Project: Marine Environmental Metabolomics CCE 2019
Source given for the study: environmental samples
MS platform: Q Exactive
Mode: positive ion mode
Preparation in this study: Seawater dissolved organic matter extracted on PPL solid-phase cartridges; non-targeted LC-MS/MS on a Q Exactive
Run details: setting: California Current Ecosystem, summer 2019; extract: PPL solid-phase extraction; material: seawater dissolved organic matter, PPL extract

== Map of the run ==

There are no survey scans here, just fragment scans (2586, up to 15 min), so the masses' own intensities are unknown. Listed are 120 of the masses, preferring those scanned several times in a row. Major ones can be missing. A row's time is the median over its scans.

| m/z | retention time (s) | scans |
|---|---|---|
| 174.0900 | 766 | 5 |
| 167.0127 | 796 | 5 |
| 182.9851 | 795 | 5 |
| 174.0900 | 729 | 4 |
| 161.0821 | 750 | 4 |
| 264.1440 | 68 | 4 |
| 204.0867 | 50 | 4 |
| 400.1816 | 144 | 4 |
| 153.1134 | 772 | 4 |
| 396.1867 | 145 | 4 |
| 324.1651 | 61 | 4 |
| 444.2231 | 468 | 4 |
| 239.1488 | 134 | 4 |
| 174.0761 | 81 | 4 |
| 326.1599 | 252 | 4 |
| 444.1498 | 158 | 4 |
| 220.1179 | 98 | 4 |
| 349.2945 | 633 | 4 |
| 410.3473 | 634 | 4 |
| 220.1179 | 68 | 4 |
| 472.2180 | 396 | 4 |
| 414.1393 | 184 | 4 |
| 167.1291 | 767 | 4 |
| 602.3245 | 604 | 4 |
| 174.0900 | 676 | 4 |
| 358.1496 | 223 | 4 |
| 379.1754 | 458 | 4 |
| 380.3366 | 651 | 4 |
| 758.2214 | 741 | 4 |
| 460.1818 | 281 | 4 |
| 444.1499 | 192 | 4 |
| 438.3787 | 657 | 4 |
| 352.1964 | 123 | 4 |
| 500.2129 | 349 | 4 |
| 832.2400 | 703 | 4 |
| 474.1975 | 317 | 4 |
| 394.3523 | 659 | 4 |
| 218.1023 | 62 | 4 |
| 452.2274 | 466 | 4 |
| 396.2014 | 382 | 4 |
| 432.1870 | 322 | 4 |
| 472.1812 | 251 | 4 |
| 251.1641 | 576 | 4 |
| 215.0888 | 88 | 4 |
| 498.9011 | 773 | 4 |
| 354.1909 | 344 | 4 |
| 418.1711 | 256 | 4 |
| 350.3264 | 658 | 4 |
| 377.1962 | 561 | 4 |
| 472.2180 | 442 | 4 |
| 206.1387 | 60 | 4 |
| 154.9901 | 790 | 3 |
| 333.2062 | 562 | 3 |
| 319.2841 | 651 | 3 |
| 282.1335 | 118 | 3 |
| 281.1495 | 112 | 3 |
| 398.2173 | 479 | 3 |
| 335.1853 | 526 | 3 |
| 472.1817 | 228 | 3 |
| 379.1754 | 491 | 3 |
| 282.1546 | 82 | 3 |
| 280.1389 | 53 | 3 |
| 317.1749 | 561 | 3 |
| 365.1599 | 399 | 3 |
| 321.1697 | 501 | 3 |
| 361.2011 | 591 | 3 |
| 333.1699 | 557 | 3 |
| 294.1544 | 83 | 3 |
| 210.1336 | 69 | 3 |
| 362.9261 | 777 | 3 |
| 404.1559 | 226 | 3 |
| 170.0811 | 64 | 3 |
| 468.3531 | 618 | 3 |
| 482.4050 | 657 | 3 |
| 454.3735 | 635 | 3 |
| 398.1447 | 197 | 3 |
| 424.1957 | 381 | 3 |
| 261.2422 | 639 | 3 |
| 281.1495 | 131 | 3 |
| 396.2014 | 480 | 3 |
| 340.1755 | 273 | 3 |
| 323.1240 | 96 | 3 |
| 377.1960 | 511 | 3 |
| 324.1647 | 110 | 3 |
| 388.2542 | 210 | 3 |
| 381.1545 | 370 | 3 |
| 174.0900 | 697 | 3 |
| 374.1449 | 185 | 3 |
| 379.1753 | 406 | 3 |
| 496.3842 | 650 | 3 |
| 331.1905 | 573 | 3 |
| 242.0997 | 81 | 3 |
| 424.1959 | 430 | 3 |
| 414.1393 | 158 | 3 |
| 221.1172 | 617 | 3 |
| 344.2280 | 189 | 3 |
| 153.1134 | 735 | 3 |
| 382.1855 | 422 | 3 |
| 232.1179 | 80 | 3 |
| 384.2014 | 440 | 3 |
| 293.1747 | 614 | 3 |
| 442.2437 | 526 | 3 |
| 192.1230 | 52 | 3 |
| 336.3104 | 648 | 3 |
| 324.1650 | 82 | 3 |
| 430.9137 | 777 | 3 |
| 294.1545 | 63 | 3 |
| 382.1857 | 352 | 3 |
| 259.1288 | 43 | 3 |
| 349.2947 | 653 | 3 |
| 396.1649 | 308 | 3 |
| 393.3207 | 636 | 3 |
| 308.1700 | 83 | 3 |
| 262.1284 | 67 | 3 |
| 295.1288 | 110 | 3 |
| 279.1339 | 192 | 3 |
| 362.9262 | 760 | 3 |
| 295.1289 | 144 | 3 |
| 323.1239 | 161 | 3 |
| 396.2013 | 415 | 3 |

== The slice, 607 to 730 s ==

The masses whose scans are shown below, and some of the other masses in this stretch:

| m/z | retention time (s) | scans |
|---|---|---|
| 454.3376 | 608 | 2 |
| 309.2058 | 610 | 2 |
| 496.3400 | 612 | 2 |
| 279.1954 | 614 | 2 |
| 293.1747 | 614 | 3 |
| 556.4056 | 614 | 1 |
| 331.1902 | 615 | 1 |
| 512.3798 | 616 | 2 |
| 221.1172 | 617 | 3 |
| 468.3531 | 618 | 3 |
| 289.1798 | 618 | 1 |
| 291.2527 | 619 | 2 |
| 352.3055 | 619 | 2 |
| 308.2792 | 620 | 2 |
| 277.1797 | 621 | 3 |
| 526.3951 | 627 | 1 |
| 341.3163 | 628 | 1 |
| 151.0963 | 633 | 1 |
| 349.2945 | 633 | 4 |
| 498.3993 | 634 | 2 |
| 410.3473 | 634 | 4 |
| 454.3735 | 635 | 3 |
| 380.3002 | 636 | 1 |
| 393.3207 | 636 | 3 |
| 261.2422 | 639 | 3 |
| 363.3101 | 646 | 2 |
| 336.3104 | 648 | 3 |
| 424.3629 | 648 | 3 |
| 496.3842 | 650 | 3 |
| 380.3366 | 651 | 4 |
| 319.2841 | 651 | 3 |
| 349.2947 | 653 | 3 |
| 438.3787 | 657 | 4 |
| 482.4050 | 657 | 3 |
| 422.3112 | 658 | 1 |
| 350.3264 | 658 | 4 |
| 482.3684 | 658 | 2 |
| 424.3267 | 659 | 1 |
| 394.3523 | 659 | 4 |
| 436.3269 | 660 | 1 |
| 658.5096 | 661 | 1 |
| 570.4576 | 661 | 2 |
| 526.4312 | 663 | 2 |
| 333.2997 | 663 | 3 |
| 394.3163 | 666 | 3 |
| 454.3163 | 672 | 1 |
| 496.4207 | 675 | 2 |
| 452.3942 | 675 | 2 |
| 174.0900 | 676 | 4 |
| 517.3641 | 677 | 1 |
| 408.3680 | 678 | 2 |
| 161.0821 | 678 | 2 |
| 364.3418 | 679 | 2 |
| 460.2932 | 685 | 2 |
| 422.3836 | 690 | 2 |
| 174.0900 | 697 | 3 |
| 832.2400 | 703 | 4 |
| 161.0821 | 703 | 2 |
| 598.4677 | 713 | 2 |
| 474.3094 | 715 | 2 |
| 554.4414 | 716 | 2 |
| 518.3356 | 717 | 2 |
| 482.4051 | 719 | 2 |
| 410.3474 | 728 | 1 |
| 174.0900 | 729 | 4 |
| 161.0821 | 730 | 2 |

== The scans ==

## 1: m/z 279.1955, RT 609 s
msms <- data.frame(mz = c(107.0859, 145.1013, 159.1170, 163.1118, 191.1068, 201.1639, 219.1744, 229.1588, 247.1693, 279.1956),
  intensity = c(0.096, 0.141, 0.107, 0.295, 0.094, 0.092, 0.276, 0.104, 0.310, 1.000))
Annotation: Ion formula C17H27O3+; adduct and structure open.
Annotated peaks: 107.0859: C8H11+ (loss of C9H16O3); 145.1013: C11H13+ (loss of C6H14O3); 159.1170: C12H15+ (loss of C5H12O3); 163.1118: C11H15O+ (loss of C6H12O2); 191.1068: C12H15O2+ (loss of C5H12O); 201.1639: C15H21+ (loss of C2H6O3); 219.1744: C15H23O+ (loss of C2H4O2); 229.1588: C16H21O+; 247.1693: C16H23O2+ (loss of CH4O); 279.1956: C17H27O3+ precursor

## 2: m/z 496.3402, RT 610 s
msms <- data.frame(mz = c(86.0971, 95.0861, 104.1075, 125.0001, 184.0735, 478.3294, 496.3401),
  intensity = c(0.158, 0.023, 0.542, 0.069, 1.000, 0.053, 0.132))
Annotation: [M+H]+ of LPC 16:0, C24H50NO7P (rule-based lipid annotation).
Annotated peaks: 86.0971: C5H12N+; 104.1075: C5H14NO+; 125.0001: C2H6O4P+; 184.0735: C5H15NO4P+; 478.3294: C24H49NO6P+ (loss of H2O); 496.3401: C24H51NO7P+ precursor

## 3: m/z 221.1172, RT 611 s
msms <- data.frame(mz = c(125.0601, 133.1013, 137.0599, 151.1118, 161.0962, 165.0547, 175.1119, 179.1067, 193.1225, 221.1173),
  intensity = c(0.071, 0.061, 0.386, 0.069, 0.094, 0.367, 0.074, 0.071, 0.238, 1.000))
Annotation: Ion formula C13H17O3+; adduct and structure open.
Annotated peaks: 125.0601: C7H9O2+ (loss of C6H8O); 133.1013: C10H13+ (loss of C3H4O3); 137.0599: C8H9O2+ (loss of C5H8O); 151.1118: C10H15O+ (loss of C3H2O2); 161.0962: C11H13O+ (loss of C2H4O2); 165.0547: C9H9O3+ (loss of C4H8); 175.1119: C12H15O+ (loss of CH2O2); 179.1067: C11H15O2+ (loss of C2H2O); 193.1225: C12H17O2+ (loss of CO); 221.1173: C13H17O3+ precursor

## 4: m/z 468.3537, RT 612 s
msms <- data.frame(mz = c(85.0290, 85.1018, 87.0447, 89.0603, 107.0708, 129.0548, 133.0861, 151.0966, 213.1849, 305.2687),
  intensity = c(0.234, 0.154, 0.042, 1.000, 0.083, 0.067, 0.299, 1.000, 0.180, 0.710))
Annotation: Likely formula C23H46O8 ([M+NH4]+, ion C23H50NO8+). Class: Organooxygen compounds.
Annotated peaks: 85.0290: C4H5O2+; 85.1018: C6H13+; 87.0447: C4H7O2+; 89.0603: C4H9O2+; 107.0708: C4H11O3+; 129.0548: C6H9O3+; 133.0861: C6H13O3+; 151.0966: C6H15O4+; 213.1849: C13H25O2+; 305.2687: C17H37O4+ (loss of C6H13NO4)

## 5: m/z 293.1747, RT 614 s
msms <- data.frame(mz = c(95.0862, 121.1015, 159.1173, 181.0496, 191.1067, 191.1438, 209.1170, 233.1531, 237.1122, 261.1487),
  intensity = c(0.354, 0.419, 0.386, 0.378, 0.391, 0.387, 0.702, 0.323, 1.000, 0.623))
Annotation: Ion formula C17H25O4+; adduct and structure open.
Annotated peaks: 95.0862: C7H11+ (loss of C10H14O4); 121.1015: C9H13+ (loss of C8H12O4); 159.1173: C12H15+ (loss of C5H10O4); 181.0496: C9H9O4+ (loss of C8H16); 191.1067: C12H15O2+ (loss of C5H10O2); 191.1438: C13H19O+ (loss of C4H6O3); 209.1170: C12H17O3+ (loss of C5H8O); 237.1122: C13H17O4+ (loss of C4H8); 261.1487: C16H21O3+ (loss of CH4O)

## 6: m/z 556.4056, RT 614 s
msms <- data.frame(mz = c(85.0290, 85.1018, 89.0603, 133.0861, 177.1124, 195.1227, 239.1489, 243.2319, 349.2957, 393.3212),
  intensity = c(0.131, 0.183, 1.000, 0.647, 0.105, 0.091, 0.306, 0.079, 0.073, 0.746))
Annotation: Likely formula C27H54O10 ([M+NH4]+, ion C27H58NO10+). Class: Organooxygen compounds.
Annotated peaks: 85.0290: C4H5O2+; 85.1018: C6H13+; 89.0603: C4H9O2+; 133.0861: C6H13O3+; 177.1124: C8H17O4+; 195.1227: C8H19O5+; 239.1489: C10H23O6+; 243.2319: C15H31O2+; 349.2957: C19H41O5+; 393.3212: C21H45O6+ (loss of C6H13NO4)

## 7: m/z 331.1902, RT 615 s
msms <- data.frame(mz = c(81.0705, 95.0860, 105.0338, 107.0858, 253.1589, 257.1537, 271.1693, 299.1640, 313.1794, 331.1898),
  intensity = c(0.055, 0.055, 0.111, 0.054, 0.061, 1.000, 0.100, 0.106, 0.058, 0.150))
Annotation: Ion formula C20H27O4+; adduct and structure open.
Annotated peaks: 81.0705: C6H9+; 95.0860: C7H11+; 105.0338: C7H5O+; 107.0858: C8H11+; 253.1589: C18H21O+ (loss of C2H6O3); 257.1537: C17H21O2+ (loss of C3H6O2); 271.1693: C18H23O2+ (loss of C2H4O2); 299.1640: C19H23O3+ (loss of CH4O); 331.1898: C20H27O4+ precursor

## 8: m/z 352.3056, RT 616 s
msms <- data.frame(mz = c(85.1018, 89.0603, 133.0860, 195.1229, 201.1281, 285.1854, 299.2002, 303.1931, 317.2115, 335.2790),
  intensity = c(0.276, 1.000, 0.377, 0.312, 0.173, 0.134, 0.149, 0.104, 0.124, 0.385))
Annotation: Likely formula C18H38O5 ([M+NH4]+, ion C18H42NO5+). Class: Organooxygen compounds.
Annotated peaks: 85.1018: C6H13+; 195.1229: C8H19O5+ (loss of C10H23N); 335.2790: C18H39O5+ (loss of NH3)
Structure candidates for C18H38O5 [M+NH4]+, most likely first: 2-[2-[2-(2-decoxyethoxy)ethoxy]ethoxy]ethanol, CCCCCCCCCCOCCOCCOCCOCCO, p=0.19; something else, p=0.81

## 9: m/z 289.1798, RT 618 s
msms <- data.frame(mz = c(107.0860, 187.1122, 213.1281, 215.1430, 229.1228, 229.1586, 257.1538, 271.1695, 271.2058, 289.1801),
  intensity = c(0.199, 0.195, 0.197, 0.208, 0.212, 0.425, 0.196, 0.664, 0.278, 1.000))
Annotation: Ion formula C18H25O3+; adduct and structure open.
Annotated peaks: 107.0860: C8H11+ (loss of C10H14O3); 187.1122: C13H15O+ (loss of C5H10O2); 213.1281: C15H17O+ (loss of C3H8O2); 215.1430: C15H19O+ (loss of C3H6O2); 229.1228: C15H17O2+ (loss of C3H8O); 229.1586: C16H21O+ (loss of C2H4O2); 257.1538: C17H21O2+ (loss of CH4O); 271.1695: C18H23O2+ (loss of H2O); 289.1801: C18H25O3+ precursor

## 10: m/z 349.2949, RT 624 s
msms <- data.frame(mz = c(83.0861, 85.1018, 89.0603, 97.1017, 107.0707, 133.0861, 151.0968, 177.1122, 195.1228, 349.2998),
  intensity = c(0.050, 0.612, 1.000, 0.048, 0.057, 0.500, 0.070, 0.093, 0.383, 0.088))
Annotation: Likely formula C19H40O5 ([M+H]+, ion C19H41O5+). Class: Organooxygen compounds.
Annotated peaks: 83.0861: C6H11+; 85.1018: C6H13+; 97.1017: C7H13+; 107.0707: C4H11O3+; 151.0968: C6H15O4+ (loss of C13H26O); 195.1228: C8H19O5+ (loss of C11H22); 349.2998: C19H41O5+ precursor
Structure candidates for C19H40O5 [M+H]+, most likely first: 2-[2-[2-(2-undecoxyethoxy)ethoxy]ethoxy]ethanol, CCCCCCCCCCCOCCOCCOCCOCCO, p=0.18; something else, p=0.82

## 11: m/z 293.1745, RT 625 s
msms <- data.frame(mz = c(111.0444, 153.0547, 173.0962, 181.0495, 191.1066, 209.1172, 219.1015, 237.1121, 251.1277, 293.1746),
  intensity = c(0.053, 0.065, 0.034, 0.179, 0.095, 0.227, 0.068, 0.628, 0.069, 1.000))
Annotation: Likely formula C17H24O4 ([M+H]+, ion C17H25O4+).
Annotated peaks: 111.0444: C6H7O2+ (loss of C11H18O2); 153.0547: C8H9O3+ (loss of C9H16O); 173.0962: C12H13O+ (loss of C5H12O3); 181.0495: C9H9O4+ (loss of C8H16); 191.1066: C12H15O2+ (loss of C5H10O2); 209.1172: C12H17O3+ (loss of C5H8O); 219.1015: C13H15O3+ (loss of C4H10O); 237.1121: C13H17O4+ (loss of C4H8); 251.1277: C14H19O4+ (loss of C3H6); 293.1746: C17H25O4+ precursor

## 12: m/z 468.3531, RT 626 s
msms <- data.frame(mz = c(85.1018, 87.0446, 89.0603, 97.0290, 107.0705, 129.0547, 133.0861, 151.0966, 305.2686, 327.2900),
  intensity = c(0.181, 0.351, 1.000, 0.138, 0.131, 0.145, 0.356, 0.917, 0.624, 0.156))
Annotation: Likely formula C23H46O8 ([M+NH4]+, ion C23H50NO8+).
Annotated peaks: 85.1018: C6H13+; 87.0446: C4H7O2+; 89.0603: C4H9O2+; 97.0290: C5H5O2+; 107.0705: C4H11O3+; 129.0547: C6H9O3+; 133.0861: C6H13O3+; 151.0966: C6H15O4+; 305.2686: C17H37O4+ (loss of C6H13NO4); 327.2900: C20H39O3+

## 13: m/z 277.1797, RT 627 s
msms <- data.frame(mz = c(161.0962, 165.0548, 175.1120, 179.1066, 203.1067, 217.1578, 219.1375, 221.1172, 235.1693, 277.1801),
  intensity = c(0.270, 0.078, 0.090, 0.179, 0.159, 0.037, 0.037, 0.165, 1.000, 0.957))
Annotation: Ion formula C17H25O3+; adduct and structure open.
Annotated peaks: 161.0962: C11H13O+ (loss of C6H12O2); 165.0548: C9H9O3+ (loss of C8H16); 175.1120: C12H15O+ (loss of C5H10O2); 179.1066: C11H15O2+ (loss of C6H10O); 203.1067: C13H15O2+ (loss of C4H10O); 221.1172: C13H17O3+ (loss of C4H8); 235.1693: C15H23O2+ (loss of C2H2O); 277.1801: C17H25O3+ precursor

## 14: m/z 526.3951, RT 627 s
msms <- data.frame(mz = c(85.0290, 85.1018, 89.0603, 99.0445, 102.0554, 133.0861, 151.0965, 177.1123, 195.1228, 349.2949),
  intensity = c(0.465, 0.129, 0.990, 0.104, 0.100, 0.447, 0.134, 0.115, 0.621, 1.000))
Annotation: Likely formula C26H52O9 ([M+NH4]+, ion C26H56NO9+). Class: Organooxygen compounds.
Annotated peaks: 85.0290: C4H5O2+; 85.1018: C6H13+; 89.0603: C4H9O2+; 99.0445: C5H7O2+; 133.0861: C6H13O3+; 151.0965: C6H15O4+; 177.1123: C8H17O4+; 195.1228: C8H19O5+; 349.2949: C19H41O5+ (loss of C7H15NO4)

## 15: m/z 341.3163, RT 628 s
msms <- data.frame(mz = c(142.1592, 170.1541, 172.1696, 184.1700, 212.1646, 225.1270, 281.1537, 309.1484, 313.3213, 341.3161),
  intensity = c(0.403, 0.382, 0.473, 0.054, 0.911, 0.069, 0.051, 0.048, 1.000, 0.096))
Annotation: Likely formula C20H40N2O2 ([M+H]+, ion C20H41N2O2+).
Annotated peaks: 142.1592: C9H20N+ (loss of C11H21NO2); 170.1541: C10H20NO+ (loss of C10H21NO); 172.1696: C10H22NO+ (loss of C10H19NO); 184.1700: C11H22NO+ (loss of C9H19NO); 212.1646: C12H22NO2+ (loss of C8H19N); 313.3213: C19H41N2O+ (loss of CO); 341.3161: C20H41N2O2+ precursor

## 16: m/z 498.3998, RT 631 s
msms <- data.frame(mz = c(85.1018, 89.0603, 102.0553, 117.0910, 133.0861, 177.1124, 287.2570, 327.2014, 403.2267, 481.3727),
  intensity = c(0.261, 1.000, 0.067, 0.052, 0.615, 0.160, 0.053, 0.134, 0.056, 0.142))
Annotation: Likely formula C25H52O8 ([M+NH4]+, ion C25H56NO8+). Class: Organooxygen compounds.
Annotated peaks: 85.1018: C6H13+; 89.0603: C4H9O2+; 117.0910: C6H13O2+; 133.0861: C6H13O3+; 177.1124: C8H17O4+; 327.2014: C14H31O8+ (loss of C11H25N)
Structure candidates for C25H52O8 [M+NH4]+, most likely first: CCCCCCCCCCCOCCOCCOCCOCCOCCOCCOCCO, p=0.37; something else, p=0.63

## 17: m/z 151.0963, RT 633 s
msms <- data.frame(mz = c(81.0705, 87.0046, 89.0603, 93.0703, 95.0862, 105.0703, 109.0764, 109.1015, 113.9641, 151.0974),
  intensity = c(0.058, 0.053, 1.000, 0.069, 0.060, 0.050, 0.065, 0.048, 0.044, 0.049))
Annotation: Ion formula C6H15O4+; adduct and structure open. Class: Organooxygen compounds. Possibly formed in the source.
Annotated peaks: 89.0603: C4H9O2+ (loss of C2H6O2); 151.0974: C6H15O4+ precursor

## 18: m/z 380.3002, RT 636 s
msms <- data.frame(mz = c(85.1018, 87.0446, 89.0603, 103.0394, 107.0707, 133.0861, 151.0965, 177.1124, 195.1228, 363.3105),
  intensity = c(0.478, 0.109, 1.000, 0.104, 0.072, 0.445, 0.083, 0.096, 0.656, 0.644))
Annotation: Likely formula C19H38O6 ([M+NH4]+, ion C19H42NO6+). Class: Carboxylic acids and derivatives.
Annotated peaks: 85.1018: C6H13+; 87.0446: C4H7O2+; 89.0603: C4H9O2+; 103.0394: C4H7O3+; 107.0707: C4H11O3+; 133.0861: C6H13O3+; 151.0965: C6H15O4+; 177.1124: C8H17O4+; 195.1228: C8H19O5+ (loss of C11H23NO)
Structure candidates for C19H38O6 [M+NH4]+, most likely first: 2-[2-[2-(2-undecoxyethoxy)ethoxy]ethoxy]acetic acid, CCCCCCCCCCCOCCOCCOCCOCC(=O)O, p=0.11; something else, p=0.89

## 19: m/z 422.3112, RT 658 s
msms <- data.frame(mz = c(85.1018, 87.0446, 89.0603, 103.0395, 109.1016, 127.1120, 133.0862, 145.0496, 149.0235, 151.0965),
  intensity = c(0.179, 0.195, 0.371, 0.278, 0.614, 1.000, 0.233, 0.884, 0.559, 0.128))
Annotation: Ion formula C21H44NO7+; adduct and structure open. Another ion of the same compound would help confirm this.
Annotated peaks: 85.1018: C6H13+; 87.0446: C4H7O2+; 89.0603: C4H9O2+; 103.0395: C4H7O3+; 109.1016: C8H13+; 127.1120: C8H15O+; 133.0862: C6H13O3+; 145.0496: C6H9O4+; 149.0235: C8H5O3+; 151.0965: C6H15O4+

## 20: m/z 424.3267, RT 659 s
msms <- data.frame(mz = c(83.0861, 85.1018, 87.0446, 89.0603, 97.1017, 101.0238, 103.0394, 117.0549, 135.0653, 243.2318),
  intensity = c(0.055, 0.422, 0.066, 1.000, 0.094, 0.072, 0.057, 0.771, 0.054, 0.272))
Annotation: Likely formula C21H42O7 ([M+NH4]+, ion C21H46NO7+).
Annotated peaks: 83.0861: C6H11+; 85.1018: C6H13+; 87.0446: C4H7O2+; 89.0603: C4H9O2+; 97.1017: C7H13+; 101.0238: C4H5O3+; 103.0394: C4H7O3+; 117.0549: C5H9O3+; 135.0653: C5H11O4+; 243.2318: C15H31O2+ (loss of C6H15NO5)

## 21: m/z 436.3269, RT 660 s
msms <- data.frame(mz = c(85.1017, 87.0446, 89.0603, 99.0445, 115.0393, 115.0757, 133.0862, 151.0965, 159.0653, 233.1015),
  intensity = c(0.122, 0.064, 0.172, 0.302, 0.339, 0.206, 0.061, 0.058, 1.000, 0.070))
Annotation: Likely formula C22H42O7 ([M+NH4]+, ion C22H46NO7+).
Annotated peaks: 85.1017: C6H13+; 87.0446: C4H7O2+; 89.0603: C4H9O2+; 99.0445: C5H7O2+; 115.0393: C5H7O3+; 115.0757: C6H11O2+; 133.0862: C6H13O3+; 151.0965: C6H15O4+; 159.0653: C7H11O4+

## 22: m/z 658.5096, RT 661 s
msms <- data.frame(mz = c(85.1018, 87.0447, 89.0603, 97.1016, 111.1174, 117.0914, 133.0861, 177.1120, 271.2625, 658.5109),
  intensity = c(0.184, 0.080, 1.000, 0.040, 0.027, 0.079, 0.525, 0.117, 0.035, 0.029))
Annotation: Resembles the [M+NH4]+ spectrum of Polidocanol (CCCCCCCCCCCCOCCOCCOCCOCCOCCOCCOCCOCCOCCO, m/z 600.4681); the precursor differs by +C3H6O. (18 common, 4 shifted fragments) That gives C33H68O11 ([M+NH4]+). The scaffold is a hypothesis.
Annotated peaks: 85.1018: C6H13+; 87.0447: C4H7O2+; 89.0603: C4H9O2+; 97.1016: C7H13+; 111.1174: C8H15+; 117.0914: C6H13O2+; 133.0861: C6H13O3+; 177.1120: C8H17O4+; 658.5109: C33H72NO11+ precursor

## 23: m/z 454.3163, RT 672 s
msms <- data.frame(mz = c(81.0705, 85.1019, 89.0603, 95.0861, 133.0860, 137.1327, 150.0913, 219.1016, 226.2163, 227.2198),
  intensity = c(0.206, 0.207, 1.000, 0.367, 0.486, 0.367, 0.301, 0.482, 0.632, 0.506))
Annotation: Ion formula probably C25H44NO6+.
Annotated peaks: 81.0705: C6H9+; 85.1019: C6H13+; 95.0861: C7H11+; 137.1327: C10H17+; 150.0913: C9H12NO+; 219.1016: C13H15O3+; 226.2163: C14H28NO+

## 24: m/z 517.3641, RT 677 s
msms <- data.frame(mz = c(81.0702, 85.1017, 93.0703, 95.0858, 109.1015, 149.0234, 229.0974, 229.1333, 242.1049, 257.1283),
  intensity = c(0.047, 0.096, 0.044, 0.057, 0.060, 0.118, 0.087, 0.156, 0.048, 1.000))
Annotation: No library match. No formula scored well. Fragments with one fitting formula: 109.1015 C8H13+, 95.0858 C7H11+, 85.1017 C6H13+.

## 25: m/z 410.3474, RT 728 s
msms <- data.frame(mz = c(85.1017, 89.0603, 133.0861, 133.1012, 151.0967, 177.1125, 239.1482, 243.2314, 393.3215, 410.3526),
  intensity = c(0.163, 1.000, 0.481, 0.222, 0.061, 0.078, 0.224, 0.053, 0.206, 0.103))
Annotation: [M+NH4]+ of C21H44O6; a weak lead is 2-[2-[2-[2-(2-undecoxyethoxy)ethoxy]ethoxy]ethoxy]ethanol, CCCCCCCCCCCOCCOCCOCCOCCOCCO or something close to it. Class: Organooxygen compounds.
Annotated peaks: 85.1017: C6H13+; 133.1012: C10H13+; 151.0967: C6H15O4+; 393.3215: C21H45O6+ (loss of NH3); 410.3526: C21H48NO6+ precursor

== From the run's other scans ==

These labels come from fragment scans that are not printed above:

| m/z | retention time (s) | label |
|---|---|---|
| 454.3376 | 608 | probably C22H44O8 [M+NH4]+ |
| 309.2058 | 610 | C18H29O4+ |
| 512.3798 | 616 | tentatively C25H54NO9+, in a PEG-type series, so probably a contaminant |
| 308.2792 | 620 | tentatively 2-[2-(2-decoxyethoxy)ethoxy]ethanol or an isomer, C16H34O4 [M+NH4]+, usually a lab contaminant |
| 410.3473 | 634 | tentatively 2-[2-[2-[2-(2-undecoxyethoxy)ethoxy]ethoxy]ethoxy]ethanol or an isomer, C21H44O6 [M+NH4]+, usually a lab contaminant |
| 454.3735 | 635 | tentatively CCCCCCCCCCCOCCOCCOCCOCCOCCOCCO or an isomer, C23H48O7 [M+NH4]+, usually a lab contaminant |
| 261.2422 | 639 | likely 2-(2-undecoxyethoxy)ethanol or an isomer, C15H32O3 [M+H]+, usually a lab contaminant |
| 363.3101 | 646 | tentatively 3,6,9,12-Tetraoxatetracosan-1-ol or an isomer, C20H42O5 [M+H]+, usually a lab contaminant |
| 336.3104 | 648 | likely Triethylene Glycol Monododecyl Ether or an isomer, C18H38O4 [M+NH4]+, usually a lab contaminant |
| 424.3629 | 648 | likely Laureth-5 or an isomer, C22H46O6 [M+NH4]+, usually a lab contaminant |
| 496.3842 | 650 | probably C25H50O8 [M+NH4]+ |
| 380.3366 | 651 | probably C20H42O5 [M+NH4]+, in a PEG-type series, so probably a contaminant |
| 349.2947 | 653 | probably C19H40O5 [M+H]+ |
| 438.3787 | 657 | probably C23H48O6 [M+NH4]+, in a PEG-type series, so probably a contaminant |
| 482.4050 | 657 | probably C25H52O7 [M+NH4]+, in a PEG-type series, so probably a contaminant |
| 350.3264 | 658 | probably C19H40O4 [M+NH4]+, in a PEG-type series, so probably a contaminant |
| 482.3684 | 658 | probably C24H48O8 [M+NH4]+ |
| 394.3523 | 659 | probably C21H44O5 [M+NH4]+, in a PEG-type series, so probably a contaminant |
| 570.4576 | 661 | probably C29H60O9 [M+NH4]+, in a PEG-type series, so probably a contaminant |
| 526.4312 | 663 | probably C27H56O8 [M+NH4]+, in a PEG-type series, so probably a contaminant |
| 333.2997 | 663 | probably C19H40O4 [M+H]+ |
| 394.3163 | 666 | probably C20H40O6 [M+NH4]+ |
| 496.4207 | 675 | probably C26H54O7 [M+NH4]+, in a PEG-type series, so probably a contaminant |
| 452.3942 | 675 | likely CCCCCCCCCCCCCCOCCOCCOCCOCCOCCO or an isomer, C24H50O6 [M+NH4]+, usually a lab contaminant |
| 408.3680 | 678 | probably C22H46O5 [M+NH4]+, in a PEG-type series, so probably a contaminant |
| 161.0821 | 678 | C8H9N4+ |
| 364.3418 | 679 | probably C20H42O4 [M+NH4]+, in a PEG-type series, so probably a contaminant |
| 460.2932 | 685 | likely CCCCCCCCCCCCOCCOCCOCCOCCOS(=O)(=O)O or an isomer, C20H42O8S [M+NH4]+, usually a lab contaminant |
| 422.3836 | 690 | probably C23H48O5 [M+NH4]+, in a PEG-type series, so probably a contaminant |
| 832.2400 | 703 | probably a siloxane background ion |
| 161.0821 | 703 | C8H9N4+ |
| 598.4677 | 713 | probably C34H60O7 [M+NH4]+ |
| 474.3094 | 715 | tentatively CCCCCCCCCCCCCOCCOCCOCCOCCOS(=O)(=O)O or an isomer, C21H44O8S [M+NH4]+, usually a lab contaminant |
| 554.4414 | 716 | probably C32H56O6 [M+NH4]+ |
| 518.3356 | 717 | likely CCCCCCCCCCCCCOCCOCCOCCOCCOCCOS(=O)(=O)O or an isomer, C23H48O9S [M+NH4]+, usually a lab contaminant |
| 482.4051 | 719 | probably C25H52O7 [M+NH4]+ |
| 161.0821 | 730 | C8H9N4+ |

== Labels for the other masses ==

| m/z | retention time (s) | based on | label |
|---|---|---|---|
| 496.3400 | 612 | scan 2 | LPC 16:0, C24H50NO7P [M+H]+ |
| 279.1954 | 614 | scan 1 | C17H27O3+ |
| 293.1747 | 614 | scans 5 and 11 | probably C17H24O4 [M+H]+ |
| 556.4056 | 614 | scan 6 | probably C27H54O10 [M+NH4]+, in a PEG-type series, so probably a contaminant |
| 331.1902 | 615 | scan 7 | C20H27O4+ |
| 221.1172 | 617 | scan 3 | C13H17O3+ |
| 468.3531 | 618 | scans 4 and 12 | probably C23H46O8 [M+NH4]+, in a PEG-type series, so probably a contaminant |
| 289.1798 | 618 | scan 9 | C18H25O3+ |
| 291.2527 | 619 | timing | probably [M+H]+ of the molecule that gives 308.2792 (tentatively 2-[2-(2-decoxyethoxy)ethoxy]ethanol or an isomer), usually a lab contaminant |
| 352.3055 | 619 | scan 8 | probably C18H38O5 [M+NH4]+ |
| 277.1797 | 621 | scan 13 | C17H25O3+ |
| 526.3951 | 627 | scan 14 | probably C26H52O9 [M+NH4]+ |
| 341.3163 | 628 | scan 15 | probably C20H40N2O2 [M+H]+ |
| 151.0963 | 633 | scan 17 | C6H15O4+ |
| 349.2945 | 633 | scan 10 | probably C19H40O5 [M+H]+ |
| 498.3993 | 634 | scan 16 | probably C25H52O8 [M+NH4]+, in a PEG-type series, so probably a contaminant |
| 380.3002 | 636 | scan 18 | probably C19H38O6 [M+NH4]+, in a PEG-type series, so probably a contaminant |
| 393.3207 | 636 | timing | probably [M+H]+ of the molecule that gives 410.3473 (C21H44O6), usually a lab contaminant |
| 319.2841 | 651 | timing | probably [M+H]+ of the molecule that gives 336.3104 (likely Triethylene Glycol Monododecyl Ether or an isomer), usually a lab contaminant |
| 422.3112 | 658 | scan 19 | probably C21H44NO7+ |
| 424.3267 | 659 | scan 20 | probably C21H42O7 [M+NH4]+, in a PEG-type series, so probably a contaminant |
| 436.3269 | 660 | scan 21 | probably C22H42O7 [M+NH4]+ |
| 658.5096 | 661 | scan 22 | probably C33H68O11 [M+NH4]+, in a PEG-type series, so probably a contaminant |
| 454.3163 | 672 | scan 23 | tentatively C25H44NO6+ |
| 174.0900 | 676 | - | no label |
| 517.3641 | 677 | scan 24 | no label |
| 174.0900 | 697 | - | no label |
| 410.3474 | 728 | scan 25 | tentatively 2-[2-[2-[2-(2-undecoxyethoxy)ethoxy]ethoxy]ethoxy]ethanol or an isomer, C21H44O6 [M+NH4]+, usually a lab contaminant |
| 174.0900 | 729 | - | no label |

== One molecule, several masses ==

- At 620 s, 2 masses probably come from one molecule, tentatively 2-[2-(2-decoxyethoxy)ethoxy]ethanol or an isomer (C16H34O4), usually a lab contaminant: 308.2792 [M+NH4]+ and 291.2527 [M+H]+.
- At 634 s, 2 masses probably come from one molecule, tentatively 2-[2-[2-[2-(2-undecoxyethoxy)ethoxy]ethoxy]ethoxy]ethanol or an isomer (C21H44O6), usually a lab contaminant: 410.3473 [M+NH4]+ and 393.3207 [M+H]+.
- At 648 s, 2 masses probably come from one molecule, likely Triethylene Glycol Monododecyl Ether or an isomer (C18H38O4), usually a lab contaminant: 336.3104 [M+NH4]+ and 319.2841 [M+H]+.